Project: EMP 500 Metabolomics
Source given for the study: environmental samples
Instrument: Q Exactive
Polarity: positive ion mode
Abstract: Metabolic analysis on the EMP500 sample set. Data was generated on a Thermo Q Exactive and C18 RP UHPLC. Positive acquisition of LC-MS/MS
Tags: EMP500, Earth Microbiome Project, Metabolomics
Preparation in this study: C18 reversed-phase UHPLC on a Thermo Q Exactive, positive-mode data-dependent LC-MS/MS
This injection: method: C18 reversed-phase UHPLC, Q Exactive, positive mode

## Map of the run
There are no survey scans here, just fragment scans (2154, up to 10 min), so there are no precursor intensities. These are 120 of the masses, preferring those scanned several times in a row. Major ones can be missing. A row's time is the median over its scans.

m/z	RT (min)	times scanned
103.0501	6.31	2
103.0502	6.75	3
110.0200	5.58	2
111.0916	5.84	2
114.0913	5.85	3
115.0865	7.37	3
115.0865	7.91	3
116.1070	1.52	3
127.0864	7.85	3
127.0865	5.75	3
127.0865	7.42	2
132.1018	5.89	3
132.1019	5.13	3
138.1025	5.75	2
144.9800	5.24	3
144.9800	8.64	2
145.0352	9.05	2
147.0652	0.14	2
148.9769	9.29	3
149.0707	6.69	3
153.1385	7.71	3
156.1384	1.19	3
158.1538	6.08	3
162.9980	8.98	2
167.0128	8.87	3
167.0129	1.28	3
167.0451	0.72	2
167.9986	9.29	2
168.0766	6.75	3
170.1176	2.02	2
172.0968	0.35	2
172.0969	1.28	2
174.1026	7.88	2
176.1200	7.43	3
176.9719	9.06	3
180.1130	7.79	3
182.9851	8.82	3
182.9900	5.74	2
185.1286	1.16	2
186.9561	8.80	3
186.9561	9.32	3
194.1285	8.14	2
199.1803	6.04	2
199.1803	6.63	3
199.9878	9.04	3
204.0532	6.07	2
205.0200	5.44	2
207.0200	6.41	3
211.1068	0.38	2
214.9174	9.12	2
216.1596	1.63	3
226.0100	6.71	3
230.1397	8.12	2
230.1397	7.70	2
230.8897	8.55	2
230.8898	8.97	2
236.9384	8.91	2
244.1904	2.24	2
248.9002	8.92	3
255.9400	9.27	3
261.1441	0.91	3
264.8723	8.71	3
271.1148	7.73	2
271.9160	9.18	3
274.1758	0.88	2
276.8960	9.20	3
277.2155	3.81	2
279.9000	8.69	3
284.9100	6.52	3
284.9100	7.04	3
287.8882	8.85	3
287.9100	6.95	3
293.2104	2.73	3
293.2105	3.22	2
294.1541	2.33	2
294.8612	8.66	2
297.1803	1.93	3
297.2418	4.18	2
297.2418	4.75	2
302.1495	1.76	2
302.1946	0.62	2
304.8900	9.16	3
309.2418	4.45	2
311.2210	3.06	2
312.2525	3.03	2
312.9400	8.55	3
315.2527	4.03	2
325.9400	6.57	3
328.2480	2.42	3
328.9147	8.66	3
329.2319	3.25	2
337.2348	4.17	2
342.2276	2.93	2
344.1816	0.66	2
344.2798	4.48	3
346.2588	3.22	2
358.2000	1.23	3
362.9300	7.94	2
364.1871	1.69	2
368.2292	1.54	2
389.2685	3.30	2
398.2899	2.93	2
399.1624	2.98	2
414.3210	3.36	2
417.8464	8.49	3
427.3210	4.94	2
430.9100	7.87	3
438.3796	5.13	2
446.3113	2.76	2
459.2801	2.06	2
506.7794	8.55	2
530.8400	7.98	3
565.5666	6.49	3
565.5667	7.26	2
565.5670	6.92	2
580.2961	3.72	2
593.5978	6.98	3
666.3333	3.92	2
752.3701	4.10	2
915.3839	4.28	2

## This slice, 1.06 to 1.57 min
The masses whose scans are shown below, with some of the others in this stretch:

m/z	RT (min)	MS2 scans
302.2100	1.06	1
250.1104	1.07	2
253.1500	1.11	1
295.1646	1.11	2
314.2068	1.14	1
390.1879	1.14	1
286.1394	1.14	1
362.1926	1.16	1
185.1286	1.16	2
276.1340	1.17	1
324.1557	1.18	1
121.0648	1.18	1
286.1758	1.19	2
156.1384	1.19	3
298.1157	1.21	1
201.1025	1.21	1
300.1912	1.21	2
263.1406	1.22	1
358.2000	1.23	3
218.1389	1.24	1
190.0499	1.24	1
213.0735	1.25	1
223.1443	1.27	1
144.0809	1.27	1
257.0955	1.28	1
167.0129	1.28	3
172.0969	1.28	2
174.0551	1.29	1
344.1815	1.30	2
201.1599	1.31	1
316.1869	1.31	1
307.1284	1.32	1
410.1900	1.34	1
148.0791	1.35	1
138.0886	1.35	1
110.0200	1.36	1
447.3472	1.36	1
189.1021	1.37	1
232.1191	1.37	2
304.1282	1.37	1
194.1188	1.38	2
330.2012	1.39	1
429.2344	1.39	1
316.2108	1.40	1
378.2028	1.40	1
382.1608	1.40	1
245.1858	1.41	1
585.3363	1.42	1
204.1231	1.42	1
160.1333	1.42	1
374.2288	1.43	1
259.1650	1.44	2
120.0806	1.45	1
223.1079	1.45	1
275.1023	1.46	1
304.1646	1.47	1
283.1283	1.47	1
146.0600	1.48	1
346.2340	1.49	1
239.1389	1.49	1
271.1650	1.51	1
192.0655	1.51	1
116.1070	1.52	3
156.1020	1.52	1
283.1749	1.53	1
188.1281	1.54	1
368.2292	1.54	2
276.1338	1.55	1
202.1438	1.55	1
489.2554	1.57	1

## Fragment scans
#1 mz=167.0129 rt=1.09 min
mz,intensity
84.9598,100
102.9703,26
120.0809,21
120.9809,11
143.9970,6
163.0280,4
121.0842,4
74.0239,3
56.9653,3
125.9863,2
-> Probably not a sample metabolite as such: calcium adduct ion, CaC5H7N2O2+.

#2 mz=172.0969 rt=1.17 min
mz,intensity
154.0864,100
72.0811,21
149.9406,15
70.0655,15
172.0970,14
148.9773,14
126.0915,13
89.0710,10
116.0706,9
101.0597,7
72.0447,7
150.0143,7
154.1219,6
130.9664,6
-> Composition C8H14NO3+; not identified further. Possibly formed in the source.
Annotated peaks:
70.0655 = C4H8N+ (loss of C4H6O3)
72.0447 = C3H6NO+ (loss of C5H8O2)
72.0811 = C4H10N+ (loss of C4H4O3)
101.0597 = C5H9O2+ (loss of C3H5NO)
116.0706 = C5H10NO2+ (loss of C3H4O)
126.0915 = C7H12NO+ (loss of CH2O2)
154.0864 = C8H12NO2+ (loss of H2O)
172.0970 = C8H14NO3+ precursor

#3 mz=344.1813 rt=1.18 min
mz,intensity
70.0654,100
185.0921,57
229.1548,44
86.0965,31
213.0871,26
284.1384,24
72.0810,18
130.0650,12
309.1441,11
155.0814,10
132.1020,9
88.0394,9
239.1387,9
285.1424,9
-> Tentatively Asp-Pro-Ile, CCC(C)C(NC(=O)C1CCCN1C(=O)C(N)CC(=O)O)C(=O)O or a related isomer (C15H25N3O6, [M+H]+).
Chance of each structure for C15H25N3O6 [M+H]+:
Asp-Pro-Ile, CCC(C)C(NC(=O)C1CCCN1C(=O)C(N)CC(=O)O)C(=O)O 24%
Asp-Pro-Leu, CC(C)CC(NC(=O)C1CCCN1C(=O)C(N)CC(=O)O)C(=O)O 16%
none of these 60%
Annotated peaks:
70.0654 = C4H8N+
72.0810 = C4H10N+
86.0965 = C5H12N+
88.0394 = C3H6NO2+
130.0650 = C9H8N+
132.1020 = C6H14NO2+
155.0814 = C7H11N2O2+ (loss of C8H15NO4)
185.0921 = C8H13N2O3+ (loss of C7H13NO3)
213.0871 = C9H13N2O4+ (loss of C6H13NO2)
229.1548 = C11H21N2O3+ (loss of C4H5NO3)
239.1387 = C12H19N2O3+ (loss of C3H7NO3)
309.1441 = C15H21N2O5+ (loss of H2O + NH3)

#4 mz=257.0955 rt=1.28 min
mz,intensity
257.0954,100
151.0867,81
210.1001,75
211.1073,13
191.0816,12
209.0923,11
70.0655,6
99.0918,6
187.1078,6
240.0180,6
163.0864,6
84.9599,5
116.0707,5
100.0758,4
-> Likely formula C11H16N2O3S ([M+H]+, ion C11H17N2O3S+).
Chance of each structure for C11H16N2O3S [M+H]+:
Ozolinone, CN1C(=O)C(N2CCCCC2)SC1=CC(=O)O 21%
none of these 79%
Annotated peaks:
70.0655 = C4H8N+ (loss of C7H9NO3S)
99.0918 = C5H11N2+ (loss of C6H6O3S)
100.0758 = C5H10NO+ (loss of C6H7NO2S)
116.0707 = C5H10NO2+ (loss of C6H7NOS)
151.0867 = C8H11N2O+ (loss of C3H6O2S)
163.0864 = C9H11N2O+ (loss of C2H6O2S)
187.1078 = C8H15N2O3+ (loss of C3H2S)
191.0816 = C10H11N2O2+
209.0923 = C10H13N2O3+ (loss of CH4S)
210.1001 = C10H14N2O3+•
211.1073 = C10H15N2O3+ (loss of CH2S)
257.0954 = C11H17N2O3S+ precursor

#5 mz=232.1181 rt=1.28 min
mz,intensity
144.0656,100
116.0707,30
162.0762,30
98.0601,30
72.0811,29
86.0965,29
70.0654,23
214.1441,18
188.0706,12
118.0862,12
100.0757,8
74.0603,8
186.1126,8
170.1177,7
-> [M+H]+ of C10H17NO5; best candidate, uncertain: aminoadipic-acid-C4:0, CCCC(=O)NC(CCCC(=O)O)C(=O)O. Likely class: Carboxylic acids and derivatives.
Chance of each structure for C10H17NO5 [M+H]+:
aminoadipic-acid-C4:0, CCCC(=O)NC(CCCC(=O)O)C(=O)O 55%
2-(2-methylpropanoylamino)hexanedioic acid, CC(C)C(=O)NC(CCCC(=O)O)C(=O)O (in silico) 8%
none of these 37%
Annotated peaks:
70.0654 = C4H8N+ (loss of C6H10O5)
72.0811 = C4H10N+ (loss of C6H8O5)
74.0603 = C3H8NO+ (loss of C7H10O4)
86.0965 = C5H12N+ (loss of C5H6O5)
98.0601 = C5H8NO+ (loss of C5H10O4)
100.0757 = C5H10NO+ (loss of C5H8O4)
116.0707 = C5H10NO2+ (loss of C5H8O3)
118.0862 = C5H12NO2+ (loss of C5H6O3)
144.0656 = C6H10NO3+ (loss of C4H8O2)
162.0762 = C6H12NO4+ (loss of C4H6O)
170.1177 = C9H16NO2+ (loss of CH2O3)
186.1126 = C9H16NO3+ (loss of CH2O2)

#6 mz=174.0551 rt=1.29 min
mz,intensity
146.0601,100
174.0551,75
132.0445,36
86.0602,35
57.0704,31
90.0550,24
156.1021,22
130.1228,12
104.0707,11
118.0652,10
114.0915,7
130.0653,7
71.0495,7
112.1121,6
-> Likely formula C10H7NO2 ([M+H]+, ion C10H8NO2+).
Chance of each structure:
(2-oxo-2,3-dihydro-1H-indol-3-yl)acetic acid, O=C(O)CC1C(O)=Nc2ccccc21 as [M+H-H2O]+ 7%
Quinoline-3-carboxylic acid, O=C(O)c1cnc2ccccc2c1 as [M+H]+ 4%
none of these 89%
Annotated peaks:
118.0652 = C8H8N+ (loss of C2O2)
130.0653 = C9H8N+ (loss of CO2)
132.0445 = C8H6NO+ (loss of C2H2O)
146.0601 = C9H8NO+ (loss of CO)
174.0551 = C10H8NO2+ precursor

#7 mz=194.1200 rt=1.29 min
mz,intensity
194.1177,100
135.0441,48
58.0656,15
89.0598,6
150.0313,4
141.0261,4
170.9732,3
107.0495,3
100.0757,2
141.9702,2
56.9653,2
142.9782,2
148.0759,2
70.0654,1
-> Likely formula C11H15NO2 ([M+H]+, ion C11H16NO2+).
Chance of each structure for C11H15NO2 [M+H]+:
Butyl 4-aminobenzoate, CCCCOC(=O)c1ccc(N)cc1 20%
pentyl pyridine-4-carboxylate, CCCCCOC(=O)c1ccncc1 4%
none of these 76%
Annotated peaks:
58.0656 = C3H8N+ (loss of C8H8O2)
100.0757 = C5H10NO+ (loss of C6H6O)
107.0495 = C7H7O+ (loss of C4H9NO)
135.0441 = C8H7O2+ (loss of C3H9N)
194.1177 = C11H16NO2+ precursor

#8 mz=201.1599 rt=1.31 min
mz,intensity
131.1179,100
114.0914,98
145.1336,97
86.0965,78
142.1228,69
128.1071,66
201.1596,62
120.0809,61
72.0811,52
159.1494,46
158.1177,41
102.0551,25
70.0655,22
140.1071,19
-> Likely formula C10H20N2O2 ([M+H]+, ion C10H21N2O2+). Likely class: Carboxylic acids and derivatives.
Chance of each structure for C10H20N2O2 [M+H]+:
CCC(=O)NCCCCCNC(C)=O (in silico) 12%
none of these 88%
Annotated peaks:
70.0655 = C4H8N+ (loss of C6H13NO2)
72.0811 = C4H10N+ (loss of C6H11NO2)
86.0965 = C5H12N+ (loss of C5H9NO2)
102.0551 = C4H8NO2+ (loss of C6H13N)
114.0914 = C6H12NO+ (loss of C4H9NO)
120.0809 = C8H10N+
128.1071 = C7H14NO+ (loss of C3H7NO)
131.1179 = C6H15N2O+ (loss of C4H6O)
140.1071 = C8H14NO+ (loss of C2H7NO)
142.1228 = C8H16NO+ (loss of C2H5NO)
145.1336 = C7H17N2O+ (loss of C3H4O)
158.1177 = C8H16NO2+ (loss of C2H5N)
159.1494 = C8H19N2O+ (loss of C2H2O)
201.1596 = C10H21N2O2+ precursor

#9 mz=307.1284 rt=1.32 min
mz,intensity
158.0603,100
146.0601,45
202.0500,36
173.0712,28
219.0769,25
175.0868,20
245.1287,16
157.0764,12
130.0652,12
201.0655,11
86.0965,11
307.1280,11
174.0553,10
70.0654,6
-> Best ion formula, uncertain: C15H19N2O5+.
Annotated peaks:
70.0654 = C4H8N+
86.0965 = C5H12N+
130.0652 = C9H8N+ (loss of C6H11NO5)
146.0601 = C9H8NO+ (loss of C6H11NO4)
157.0764 = C10H9N2+ (loss of C5H10O5)
158.0603 = C10H8NO+ (loss of C5H11NO4)
173.0712 = C10H9N2O+ (loss of C5H10O4)
174.0553 = C10H8NO2+ (loss of C5H11NO3)
175.0868 = C10H11N2O+ (loss of C5H8O4)
201.0655 = C11H9N2O2+ (loss of C4H10O3)
202.0500 = C11H8NO3+ (loss of C4H11NO2)
219.0769 = C11H11N2O3+ (loss of C4H8O2)
245.1287 = C14H17N2O2+ (loss of CH2O3)
307.1280 = C15H19N2O5+ precursor

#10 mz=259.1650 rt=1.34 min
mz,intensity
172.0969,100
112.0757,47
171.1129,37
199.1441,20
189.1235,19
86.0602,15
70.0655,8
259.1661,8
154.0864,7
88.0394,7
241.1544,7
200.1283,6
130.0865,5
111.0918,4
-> Composition C12H23N2O4+; not identified further.
Annotated peaks:
70.0655 = C4H8N+ (loss of C8H15NO4)
86.0602 = C4H8NO+ (loss of C8H15NO3)
88.0394 = C3H6NO2+ (loss of C9H17NO2)
112.0757 = C6H10NO+ (loss of C6H13NO3)
130.0865 = C6H12NO2+ (loss of C6H11NO2)
154.0864 = C8H12NO2+ (loss of C4H11NO2)
171.1129 = C8H15N2O2+ (loss of C4H8O2)
172.0969 = C8H14NO3+ (loss of C4H9NO)
189.1235 = C8H17N2O3+ (loss of C4H6O)
199.1441 = C10H19N2O2+ (loss of C2H4O2)
200.1283 = C10H18NO3+ (loss of C2H5NO)
241.1544 = C12H21N2O3+ (loss of H2O)
259.1661 = C12H23N2O4+ precursor

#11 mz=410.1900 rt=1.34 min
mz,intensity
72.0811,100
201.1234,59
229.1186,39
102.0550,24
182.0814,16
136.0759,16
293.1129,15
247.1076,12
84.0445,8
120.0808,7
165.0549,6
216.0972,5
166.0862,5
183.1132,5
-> Likely formula C19H27N3O7 ([M+H]+, ion C19H28N3O7+). Likely class: Polypeptides.
Chance of each structure for C19H27N3O7 [M+H]+:
Val-Glu-Tyr, CC(C)C(N)C(=O)NC(CCC(=O)O)C(=O)NC(Cc1ccc(O)cc1)C(=O)O 48%
Glu-Val-Tyr, CC(C)C(NC(=O)C(N)CCC(=O)O)C(=O)NC(Cc1ccc(O)cc1)C(=O)O 8%
none of these 44%
Annotated peaks:
72.0811 = C4H10N+
84.0445 = C4H6NO+
102.0550 = C4H8NO2+
120.0808 = C8H10N+
136.0759 = C8H10NO+
165.0549 = C9H9O3+
166.0862 = C9H12NO2+
182.0814 = C9H12NO3+
183.1132 = C9H15N2O2+
201.1234 = C9H17N2O3+
216.0972 = C8H14N3O4+ (loss of C11H14O3)
229.1186 = C10H17N2O4+ (loss of C9H11NO3)
247.1076 = C13H15N2O3+ (loss of C6H13NO4)
293.1129 = C14H17N2O5+ (loss of C5H11NO2)

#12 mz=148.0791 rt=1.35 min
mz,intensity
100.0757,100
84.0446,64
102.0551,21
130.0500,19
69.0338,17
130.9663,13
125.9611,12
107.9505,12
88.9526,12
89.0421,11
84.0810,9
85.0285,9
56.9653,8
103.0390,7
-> Likely formula C6H13NOS ([M+H]+, ion C6H14NOS+).
Chance of each structure for C6H13NOS [M+H]+:
S-methyl N,N-diethylcarbamothioate, CCN(CC)C(=O)SC 39%
5-(methylsulfanyl)pentanal oxime, CSCCCCC=NO 6%
none of these 55%
Annotated peaks:
69.0338 = C4H5O+
84.0446 = C4H6NO+
84.0810 = C5H10N+ (loss of CH4OS)
89.0421 = C4H9S+ (loss of C2H5NO)
100.0757 = C5H10NO+ (loss of CH4S)

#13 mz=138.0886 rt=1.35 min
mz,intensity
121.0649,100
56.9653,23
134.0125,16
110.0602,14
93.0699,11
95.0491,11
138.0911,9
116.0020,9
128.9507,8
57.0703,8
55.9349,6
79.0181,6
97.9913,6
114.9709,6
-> Composition C6H13NNaO+; not identified further. This ion alone may not settle the call.

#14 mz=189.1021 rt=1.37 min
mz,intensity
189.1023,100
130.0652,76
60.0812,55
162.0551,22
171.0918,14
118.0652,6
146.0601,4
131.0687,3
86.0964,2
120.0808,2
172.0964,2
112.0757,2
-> Likely formula C11H12N2O ([M+H]+, ion C11H13N2O+).
Chance of each structure for C11H12N2O [M+H]+:
N-(1H-indol-3-ylmethyl)-N-methylformamide, CN(C=O)Cc1c[nH]c2ccccc12 22%
N-(1H-indol-3-ylmethyl)acetamide, CC(=O)NCc1c[nH]c2ccccc12 5%
none of these 73%
Annotated peaks:
118.0652 = C8H8N+ (loss of C3H5NO)
130.0652 = C9H8N+ (loss of C2H5NO)
146.0601 = C9H8NO+ (loss of C2H5N)
171.0918 = C11H11N2+ (loss of H2O)
189.1023 = C11H13N2O+ precursor

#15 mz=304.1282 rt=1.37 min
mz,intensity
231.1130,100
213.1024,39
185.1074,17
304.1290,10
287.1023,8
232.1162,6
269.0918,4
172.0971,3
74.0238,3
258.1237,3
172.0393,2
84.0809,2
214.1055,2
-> Likely formula C15H17N3O4 ([M+H]+, ion C15H18N3O4+).
Annotated peaks:
185.1074 = C12H13N2+ (loss of C3H5NO4)
213.1024 = C13H13N2O+ (loss of C2H5NO3)
231.1130 = C13H15N2O2+ (loss of C2H3NO2)
269.0918 = C15H13N2O3+ (loss of H2O + NH3)
287.1023 = C15H15N2O4+ (loss of NH3)
304.1290 = C15H18N3O4+ precursor

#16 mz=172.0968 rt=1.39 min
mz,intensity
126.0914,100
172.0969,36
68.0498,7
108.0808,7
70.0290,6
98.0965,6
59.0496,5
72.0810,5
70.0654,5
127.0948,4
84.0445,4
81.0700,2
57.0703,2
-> Composition C8H14NO3+; not identified further.
Annotated peaks:
59.0496 = C3H7O+ (loss of C5H7NO2)
68.0498 = C4H6N+ (loss of C4H8O3)
70.0290 = C3H4NO+ (loss of C5H10O2)
70.0654 = C4H8N+ (loss of C4H6O3)
72.0810 = C4H10N+ (loss of C4H4O3)
98.0965 = C6H12N+ (loss of C2H2O3)
108.0808 = C7H10N+ (loss of CH2O2 + H2O)
126.0914 = C7H12NO+ (loss of CH2O2)
172.0969 = C8H14NO3+ precursor

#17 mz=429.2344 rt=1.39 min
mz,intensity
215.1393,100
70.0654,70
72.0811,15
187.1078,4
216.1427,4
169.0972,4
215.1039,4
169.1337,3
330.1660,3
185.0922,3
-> Likely formula C19H32N4O7 ([M+H]+, ion C19H33N4O7+).
Chance of each structure for C19H32N4O7 [M+H]+:
CC(C)C(N)C(=O)NC(CC(=O)O)C(=O)N1CCCC1C(=O)NC(C(=O)O)C(C)C (in silico) 22%
none of these 78%
Annotated peaks:
70.0654 = C4H8N+
72.0811 = C4H10N+
169.0972 = C8H13N2O2+
187.1078 = C8H15N2O3+
215.1393 = C10H19N2O3+

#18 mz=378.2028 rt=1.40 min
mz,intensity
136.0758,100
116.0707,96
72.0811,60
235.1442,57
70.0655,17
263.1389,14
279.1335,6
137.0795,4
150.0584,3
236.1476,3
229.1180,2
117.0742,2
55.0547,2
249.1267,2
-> Likely formula C19H27N3O5 ([M+H]+, ion C19H28N3O5+). Likely class: Carboxylic acids and derivatives.
Chance of each structure for C19H27N3O5 [M+H]+:
Val-Tyr-Pro, CC(C)C(N)C(=O)NC(Cc1ccc(O)cc1)C(=O)N1CCCC1C(=O)O 27%
Tyr-Val-Pro, CC(C)C(NC(=O)C(N)Cc1ccc(O)cc1)C(=O)N1CCCC1C(=O)O 20%
none of these 53%
Annotated peaks:
70.0655 = C4H8N+
72.0811 = C4H10N+
116.0707 = C5H10NO2+
136.0758 = C8H10NO+
235.1442 = C13H19N2O2+ (loss of C6H9NO3)
263.1389 = C14H19N2O3+ (loss of C5H9NO2)
279.1335 = C14H19N2O4+ (loss of C5H9NO)

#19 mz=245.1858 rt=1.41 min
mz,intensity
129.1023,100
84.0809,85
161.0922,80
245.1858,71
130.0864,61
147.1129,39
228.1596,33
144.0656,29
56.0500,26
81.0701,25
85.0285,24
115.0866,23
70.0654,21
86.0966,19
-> Likely formula C12H24N2O3 ([M+H]+, ion C12H25N2O3+). Likely class: Carboxylic acids and derivatives.
Chance of each structure for C12H24N2O3 [M+H]+:
6-amino-2-(hexanoylamino)hexanoic acid, CCCCCC(=O)NC(CCCCN)C(=O)O 30%
6-amino-2-(4-methylpentanoylamino)hexanoic acid, CC(C)CCC(=O)NC(CCCCN)C(=O)O (in silico) 13%
none of these 57%
Annotated peaks:
56.0500 = C3H6N+ (loss of C9H19NO3)
70.0654 = C4H8N+ (loss of C8H17NO3)
81.0701 = C6H9+ (loss of C6H16N2O3)
84.0809 = C5H10N+ (loss of C7H15NO3)
85.0285 = C4H5O2+ (loss of C8H20N2O)
86.0966 = C5H12N+ (loss of C7H13NO3)
115.0866 = C5H11N2O+ (loss of C7H14O2)
129.1023 = C6H13N2O+ (loss of C6H12O2)
130.0864 = C6H12NO2+ (loss of C6H13NO)
144.0656 = C6H10NO3+ (loss of C6H15N)
147.1129 = C6H15N2O2+ (loss of C6H10O)
161.0922 = C6H13N2O3+ (loss of C6H12)
228.1596 = C12H22NO3+ (loss of NH3)
245.1858 = C12H25N2O3+ precursor

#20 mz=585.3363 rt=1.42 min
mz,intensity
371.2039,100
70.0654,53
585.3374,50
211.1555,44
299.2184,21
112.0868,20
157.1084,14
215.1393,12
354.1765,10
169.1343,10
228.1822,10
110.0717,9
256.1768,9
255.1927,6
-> Likely formula C25H44N8O8 ([M+H]+, ion C25H45N8O8+). Likely class: Polypeptides.
Chance of each structure for C25H44N8O8 [M+H]+:
CC(C)C(NC(=O)C1CCCN1C(=O)C(CC(=O)O)NC(=O)C(NC(=O)C(N)CCCNC(=N)N)C(C)C)C(=O)O (in silico) 16%
none of these 84%
Annotated peaks:
70.0654 = C4H8N+
110.0717 = C5H8N3+
112.0868 = C5H10N3+
157.1084 = C6H13N4O+
169.1343 = C9H17N2O+
211.1555 = C10H19N4O+
215.1393 = C10H19N2O3+
228.1822 = C10H22N5O+
255.1927 = C11H23N6O+
256.1768 = C11H22N5O2+
299.2184 = C13H27N6O2+
354.1765 = C15H24N5O5+
371.2039 = C15H27N6O5+
585.3374 = C25H45N8O8+ precursor

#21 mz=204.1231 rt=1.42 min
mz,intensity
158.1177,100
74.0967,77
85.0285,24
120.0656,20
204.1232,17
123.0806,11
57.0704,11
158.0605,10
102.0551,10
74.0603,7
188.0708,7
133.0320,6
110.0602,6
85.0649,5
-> Composition C9H18NO4+; not identified further.
Annotated peaks:
57.0704 = C4H9+ (loss of C5H9NO4)
74.0603 = C3H8NO+ (loss of C6H10O3)
74.0967 = C4H12N+ (loss of C5H6O4)
85.0285 = C4H5O2+ (loss of C5H13NO2)
85.0649 = C5H9O+ (loss of C4H9NO3)
102.0551 = C4H8NO2+ (loss of C5H10O2)
110.0602 = C6H8NO+
120.0656 = C4H10NO3+ (loss of C5H8O)
123.0806 = C8H11O+
158.1177 = C8H16NO2+ (loss of CH2O2)
204.1232 = C9H18NO4+ precursor

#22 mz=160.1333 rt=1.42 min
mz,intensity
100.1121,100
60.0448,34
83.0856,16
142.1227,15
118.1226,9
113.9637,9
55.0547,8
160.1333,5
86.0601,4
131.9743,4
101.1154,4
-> Composition C8H18NO2+; not identified further.
Annotated peaks:
55.0547 = C4H7+ (loss of C4H11NO2)
60.0448 = C2H6NO+ (loss of C6H12O)
83.0856 = C6H11+ (loss of C2H7NO2)
86.0601 = C4H8NO+ (loss of C4H10O)
100.1121 = C6H14N+ (loss of C2H4O2)
118.1226 = C6H16NO+ (loss of C2H2O)
142.1227 = C8H16NO+ (loss of H2O)
160.1333 = C8H18NO2+ precursor

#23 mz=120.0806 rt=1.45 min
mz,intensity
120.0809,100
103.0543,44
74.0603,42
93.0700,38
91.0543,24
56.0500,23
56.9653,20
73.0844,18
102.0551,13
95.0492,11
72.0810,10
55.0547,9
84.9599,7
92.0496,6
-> Composition C8H10N+; not identified further.
Annotated peaks:
55.0547 = C4H7+ (loss of C4H3N)
56.0500 = C3H6N+ (loss of C5H4)
91.0543 = C7H7+ (loss of CH3N)
92.0496 = C6H6N+ (loss of C2H4)
93.0700 = C7H9+ (loss of HCN)
103.0543 = C8H7+ (loss of NH3)
120.0809 = C8H10N+ precursor

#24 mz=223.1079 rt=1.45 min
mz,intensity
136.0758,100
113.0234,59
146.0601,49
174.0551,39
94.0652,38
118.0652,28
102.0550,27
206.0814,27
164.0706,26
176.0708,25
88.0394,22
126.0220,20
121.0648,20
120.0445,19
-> Likely formula C11H14N2O3 ([M+H]+, ion C11H15N2O3+). Likely class: Organooxygen compounds.
Chance of each structure for C11H14N2O3 [M+H]+:
methyl 2-amino-4-(2-aminophenyl)-4-oxobutanoate, COC(=O)C(N)CC(=O)c1ccccc1N (in silico) 22%
none of these 78%
Annotated peaks:
88.0394 = C3H6NO2+ (loss of C8H9NO)
94.0652 = C6H8N+ (loss of C5H7NO3)
102.0550 = C4H8NO2+ (loss of C7H7NO)
113.0234 = C5H5O3+ (loss of C6H10N2)
118.0652 = C8H8N+ (loss of C3H7NO3)
120.0445 = C7H6NO+ (loss of C4H9NO2)
121.0648 = C8H9O+ (loss of C3H6N2O2)
136.0758 = C8H10NO+ (loss of C3H5NO2)
146.0601 = C9H8NO+ (loss of C2H7NO2)
164.0706 = C9H10NO2+ (loss of C2H5NO)
174.0551 = C10H8NO2+
176.0708 = C10H10NO2+ (loss of CH5NO)
206.0814 = C11H12NO3+ (loss of NH3)

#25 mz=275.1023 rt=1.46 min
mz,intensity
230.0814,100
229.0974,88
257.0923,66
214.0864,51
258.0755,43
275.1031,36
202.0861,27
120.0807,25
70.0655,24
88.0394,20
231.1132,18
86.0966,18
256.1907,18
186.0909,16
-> Composition C14H15N2O4+; not identified further.
Annotated peaks:
70.0655 = C4H8N+
88.0394 = C3H6NO2+ (loss of C11H9NO2)
120.0807 = C8H10N+ (loss of C6H5NO4)
186.0909 = C12H12NO+ (loss of C2H3NO3)
202.0861 = C12H12NO2+ (loss of C2H3NO2)
214.0864 = C13H12NO2+ (loss of CH3NO2)
229.0974 = C13H13N2O2+ (loss of CH2O2)
230.0814 = C13H12NO3+ (loss of CH3NO)
231.1132 = C13H15N2O2+ (loss of CO2)
257.0923 = C14H13N2O3+ (loss of H2O)
258.0755 = C14H12NO4+ (loss of NH3)
275.1031 = C14H15N2O4+ precursor

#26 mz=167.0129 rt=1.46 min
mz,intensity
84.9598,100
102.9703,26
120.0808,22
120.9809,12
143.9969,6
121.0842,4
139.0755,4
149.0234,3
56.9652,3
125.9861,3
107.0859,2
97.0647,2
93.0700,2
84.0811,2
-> Probably not a sample metabolite as such: calcium adduct ion, CaC5H7N2O2+.

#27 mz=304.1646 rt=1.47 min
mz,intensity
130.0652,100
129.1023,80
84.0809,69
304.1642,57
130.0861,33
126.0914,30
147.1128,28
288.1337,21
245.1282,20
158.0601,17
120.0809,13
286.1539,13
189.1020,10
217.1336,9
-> Likely formula C16H21N3O3 ([M+H]+, ion C16H22N3O3+). Likely class: Carboxylic acids and derivatives.
Chance of each structure for C16H21N3O3 [M+H]+:
Indole-3-acetyl-epsilon-lysine, NC(CCCCNC(=O)Cc1c[nH]c2ccccc12)C(=O)O 18%
6-amino-2-[[2-(1H-indol-2-yl)acetyl]amino]hexanoic acid, NCCCCC(NC(=O)Cc1cc2ccccc2[nH]1)C(=O)O 4%
6-amino-2-[[2-(1H-indol-3-yl)acetyl]amino]hexanoic acid, NCCCCC(NC(=O)Cc1c[nH]c2ccccc12)C(=O)O (in silico) 4%
none of these 74%
Annotated peaks:
84.0809 = C5H10N+
120.0809 = C8H10N+ (loss of C8H12N2O3)
126.0914 = C7H12NO+ (loss of C9H10N2O2)
129.1023 = C6H13N2O+ (loss of C10H9NO2)
130.0652 = C9H8N+ (loss of C7H14N2O3)
130.0861 = C6H12NO2+ (loss of C10H10N2O)
147.1128 = C6H15N2O2+ (loss of C10H7NO)
158.0601 = C10H8NO+ (loss of C6H14N2O2)
189.1020 = C11H13N2O+ (loss of C5H9NO2)
217.1336 = C13H17N2O+ (loss of C3H5NO2)
245.1282 = C14H17N2O2+ (loss of C2H5NO)
286.1539 = C16H20N3O2+ (loss of H2O)
288.1337 = C15H18N3O3+ (loss of CH4)
304.1642 = C16H22N3O3+ precursor

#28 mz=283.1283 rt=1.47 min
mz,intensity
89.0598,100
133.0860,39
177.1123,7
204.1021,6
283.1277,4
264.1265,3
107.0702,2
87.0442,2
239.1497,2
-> Composition C13H19N2O5+; not identified further.
Annotated peaks:
89.0598 = C4H9O2+ (loss of C9H10N2O3)
133.0860 = C6H13O3+ (loss of C7H6N2O2)
204.1021 = C12H14NO2+ (loss of CH5NO3)
283.1277 = C13H19N2O5+ precursor

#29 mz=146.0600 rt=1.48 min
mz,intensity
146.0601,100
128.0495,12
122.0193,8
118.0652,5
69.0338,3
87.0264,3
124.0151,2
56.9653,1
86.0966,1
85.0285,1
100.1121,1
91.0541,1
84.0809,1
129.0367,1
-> Composition C9H8NO+; not identified further. Possibly formed in the source.
Annotated peaks:
69.0338 = C4H5O+ (loss of C5H3N)
91.0541 = C7H7+ (loss of C2HNO)
118.0652 = C8H8N+ (loss of CO)
128.0495 = C9H6N+ (loss of H2O)
146.0601 = C9H8NO+ precursor

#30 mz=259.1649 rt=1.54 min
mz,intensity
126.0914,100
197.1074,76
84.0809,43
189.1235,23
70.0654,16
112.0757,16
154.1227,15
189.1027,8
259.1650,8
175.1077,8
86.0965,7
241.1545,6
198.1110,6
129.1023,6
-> Likely formula C12H22N2O4 ([M+H]+, ion C12H23N2O4+). Likely class: Carboxylic acids and derivatives.
Chance of each structure for C12H22N2O4 [M+H]+:
CCCC(=O)NCCCCC(NC(C)=O)C(=O)O (in silico) 12%
CCCC(=O)NC(CCCCNC(C)=O)C(=O)O (in silico) 11%
none of these 77%
Annotated peaks:
70.0654 = C4H8N+ (loss of C8H15NO4)
84.0809 = C5H10N+ (loss of C7H13NO4)
86.0965 = C5H12N+ (loss of C7H11NO4)
112.0757 = C6H10NO+ (loss of C6H13NO3)
126.0914 = C7H12NO+ (loss of C5H11NO3)
129.1023 = C6H13N2O+ (loss of C6H10O3)
154.1227 = C9H16NO+ (loss of C3H7NO3)
175.1077 = C7H15N2O3+ (loss of C5H8O)
189.1027 = C11H13N2O+
189.1235 = C8H17N2O3+ (loss of C4H6O)
241.1545 = C12H21N2O3+ (loss of H2O)
259.1650 = C12H23N2O4+ precursor

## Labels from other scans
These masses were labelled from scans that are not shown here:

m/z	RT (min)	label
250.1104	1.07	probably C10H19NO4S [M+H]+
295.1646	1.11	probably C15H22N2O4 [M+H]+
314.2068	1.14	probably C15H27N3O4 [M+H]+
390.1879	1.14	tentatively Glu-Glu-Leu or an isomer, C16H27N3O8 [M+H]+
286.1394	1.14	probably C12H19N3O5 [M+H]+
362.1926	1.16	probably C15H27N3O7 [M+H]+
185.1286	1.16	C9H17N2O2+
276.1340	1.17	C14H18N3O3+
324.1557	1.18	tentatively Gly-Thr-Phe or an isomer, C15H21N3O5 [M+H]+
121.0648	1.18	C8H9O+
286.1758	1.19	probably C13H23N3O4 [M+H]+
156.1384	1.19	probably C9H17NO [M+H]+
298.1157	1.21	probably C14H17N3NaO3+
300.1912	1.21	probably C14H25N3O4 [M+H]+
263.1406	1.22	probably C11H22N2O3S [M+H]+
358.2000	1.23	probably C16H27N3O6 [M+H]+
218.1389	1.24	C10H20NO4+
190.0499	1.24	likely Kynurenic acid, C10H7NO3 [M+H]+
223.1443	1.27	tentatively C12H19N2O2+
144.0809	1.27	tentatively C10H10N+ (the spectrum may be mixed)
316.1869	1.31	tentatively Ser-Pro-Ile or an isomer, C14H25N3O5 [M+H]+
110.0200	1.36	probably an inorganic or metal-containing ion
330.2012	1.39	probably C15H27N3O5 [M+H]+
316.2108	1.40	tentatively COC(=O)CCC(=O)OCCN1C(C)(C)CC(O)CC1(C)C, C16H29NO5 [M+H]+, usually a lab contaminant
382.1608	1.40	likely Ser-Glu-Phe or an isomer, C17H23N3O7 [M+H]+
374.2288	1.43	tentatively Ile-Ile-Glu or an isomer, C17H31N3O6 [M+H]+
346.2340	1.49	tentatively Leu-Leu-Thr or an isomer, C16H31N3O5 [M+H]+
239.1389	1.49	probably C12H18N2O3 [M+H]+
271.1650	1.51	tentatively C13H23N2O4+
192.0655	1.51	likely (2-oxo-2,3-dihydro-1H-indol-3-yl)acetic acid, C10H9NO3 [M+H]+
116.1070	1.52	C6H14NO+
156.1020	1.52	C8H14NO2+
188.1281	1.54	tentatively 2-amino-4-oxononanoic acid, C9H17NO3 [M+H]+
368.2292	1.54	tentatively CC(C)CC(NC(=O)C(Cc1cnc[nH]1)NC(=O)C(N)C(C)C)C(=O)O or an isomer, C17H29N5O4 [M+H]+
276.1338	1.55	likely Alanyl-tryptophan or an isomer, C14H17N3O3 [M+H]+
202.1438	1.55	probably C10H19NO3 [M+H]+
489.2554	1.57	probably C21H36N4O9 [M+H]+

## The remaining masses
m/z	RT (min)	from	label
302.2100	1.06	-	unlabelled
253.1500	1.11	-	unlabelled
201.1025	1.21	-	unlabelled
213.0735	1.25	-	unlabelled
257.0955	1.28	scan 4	probably C11H16N2O3S [M+H]+
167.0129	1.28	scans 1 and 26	probably a calcium adduct ion
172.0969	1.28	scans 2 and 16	C8H14NO3+
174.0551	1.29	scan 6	probably C10H7NO2 [M+H]+
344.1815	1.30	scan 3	tentatively Asp-Pro-Ile or an isomer, C15H25N3O6 [M+H]+
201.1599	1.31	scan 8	probably C10H20N2O2 [M+H]+
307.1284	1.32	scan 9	tentatively C15H19N2O5+
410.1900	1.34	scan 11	probably C19H27N3O7 [M+H]+
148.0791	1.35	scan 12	probably C6H13NOS [M+H]+
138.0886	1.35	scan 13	probably C6H13NNaO+
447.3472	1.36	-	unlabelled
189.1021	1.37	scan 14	probably C11H12N2O [M+H]+
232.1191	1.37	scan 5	tentatively aminoadipic-acid-C4:0, C10H17NO5 [M+H]+
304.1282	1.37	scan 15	probably C15H17N3O4 [M+H]+
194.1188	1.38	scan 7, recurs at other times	probably C11H15NO2 [M+H]+ (perhaps background, or a peak's tail)
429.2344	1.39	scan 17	probably C19H32N4O7 [M+H]+
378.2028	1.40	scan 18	probably C19H27N3O5 [M+H]+
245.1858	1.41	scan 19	probably C12H24N2O3 [M+H]+
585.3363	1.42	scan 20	probably C25H44N8O8 [M+H]+
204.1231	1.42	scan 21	C9H18NO4+
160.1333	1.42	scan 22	C8H18NO2+
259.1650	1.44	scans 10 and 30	probably C12H22N2O4 [M+H]+
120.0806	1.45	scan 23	C8H10N+
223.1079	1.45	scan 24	probably C11H14N2O3 [M+H]+
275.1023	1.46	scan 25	C14H15N2O4+
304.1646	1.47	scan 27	probably C16H21N3O3 [M+H]+
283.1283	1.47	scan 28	C13H19N2O5+
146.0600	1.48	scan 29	C9H8NO+
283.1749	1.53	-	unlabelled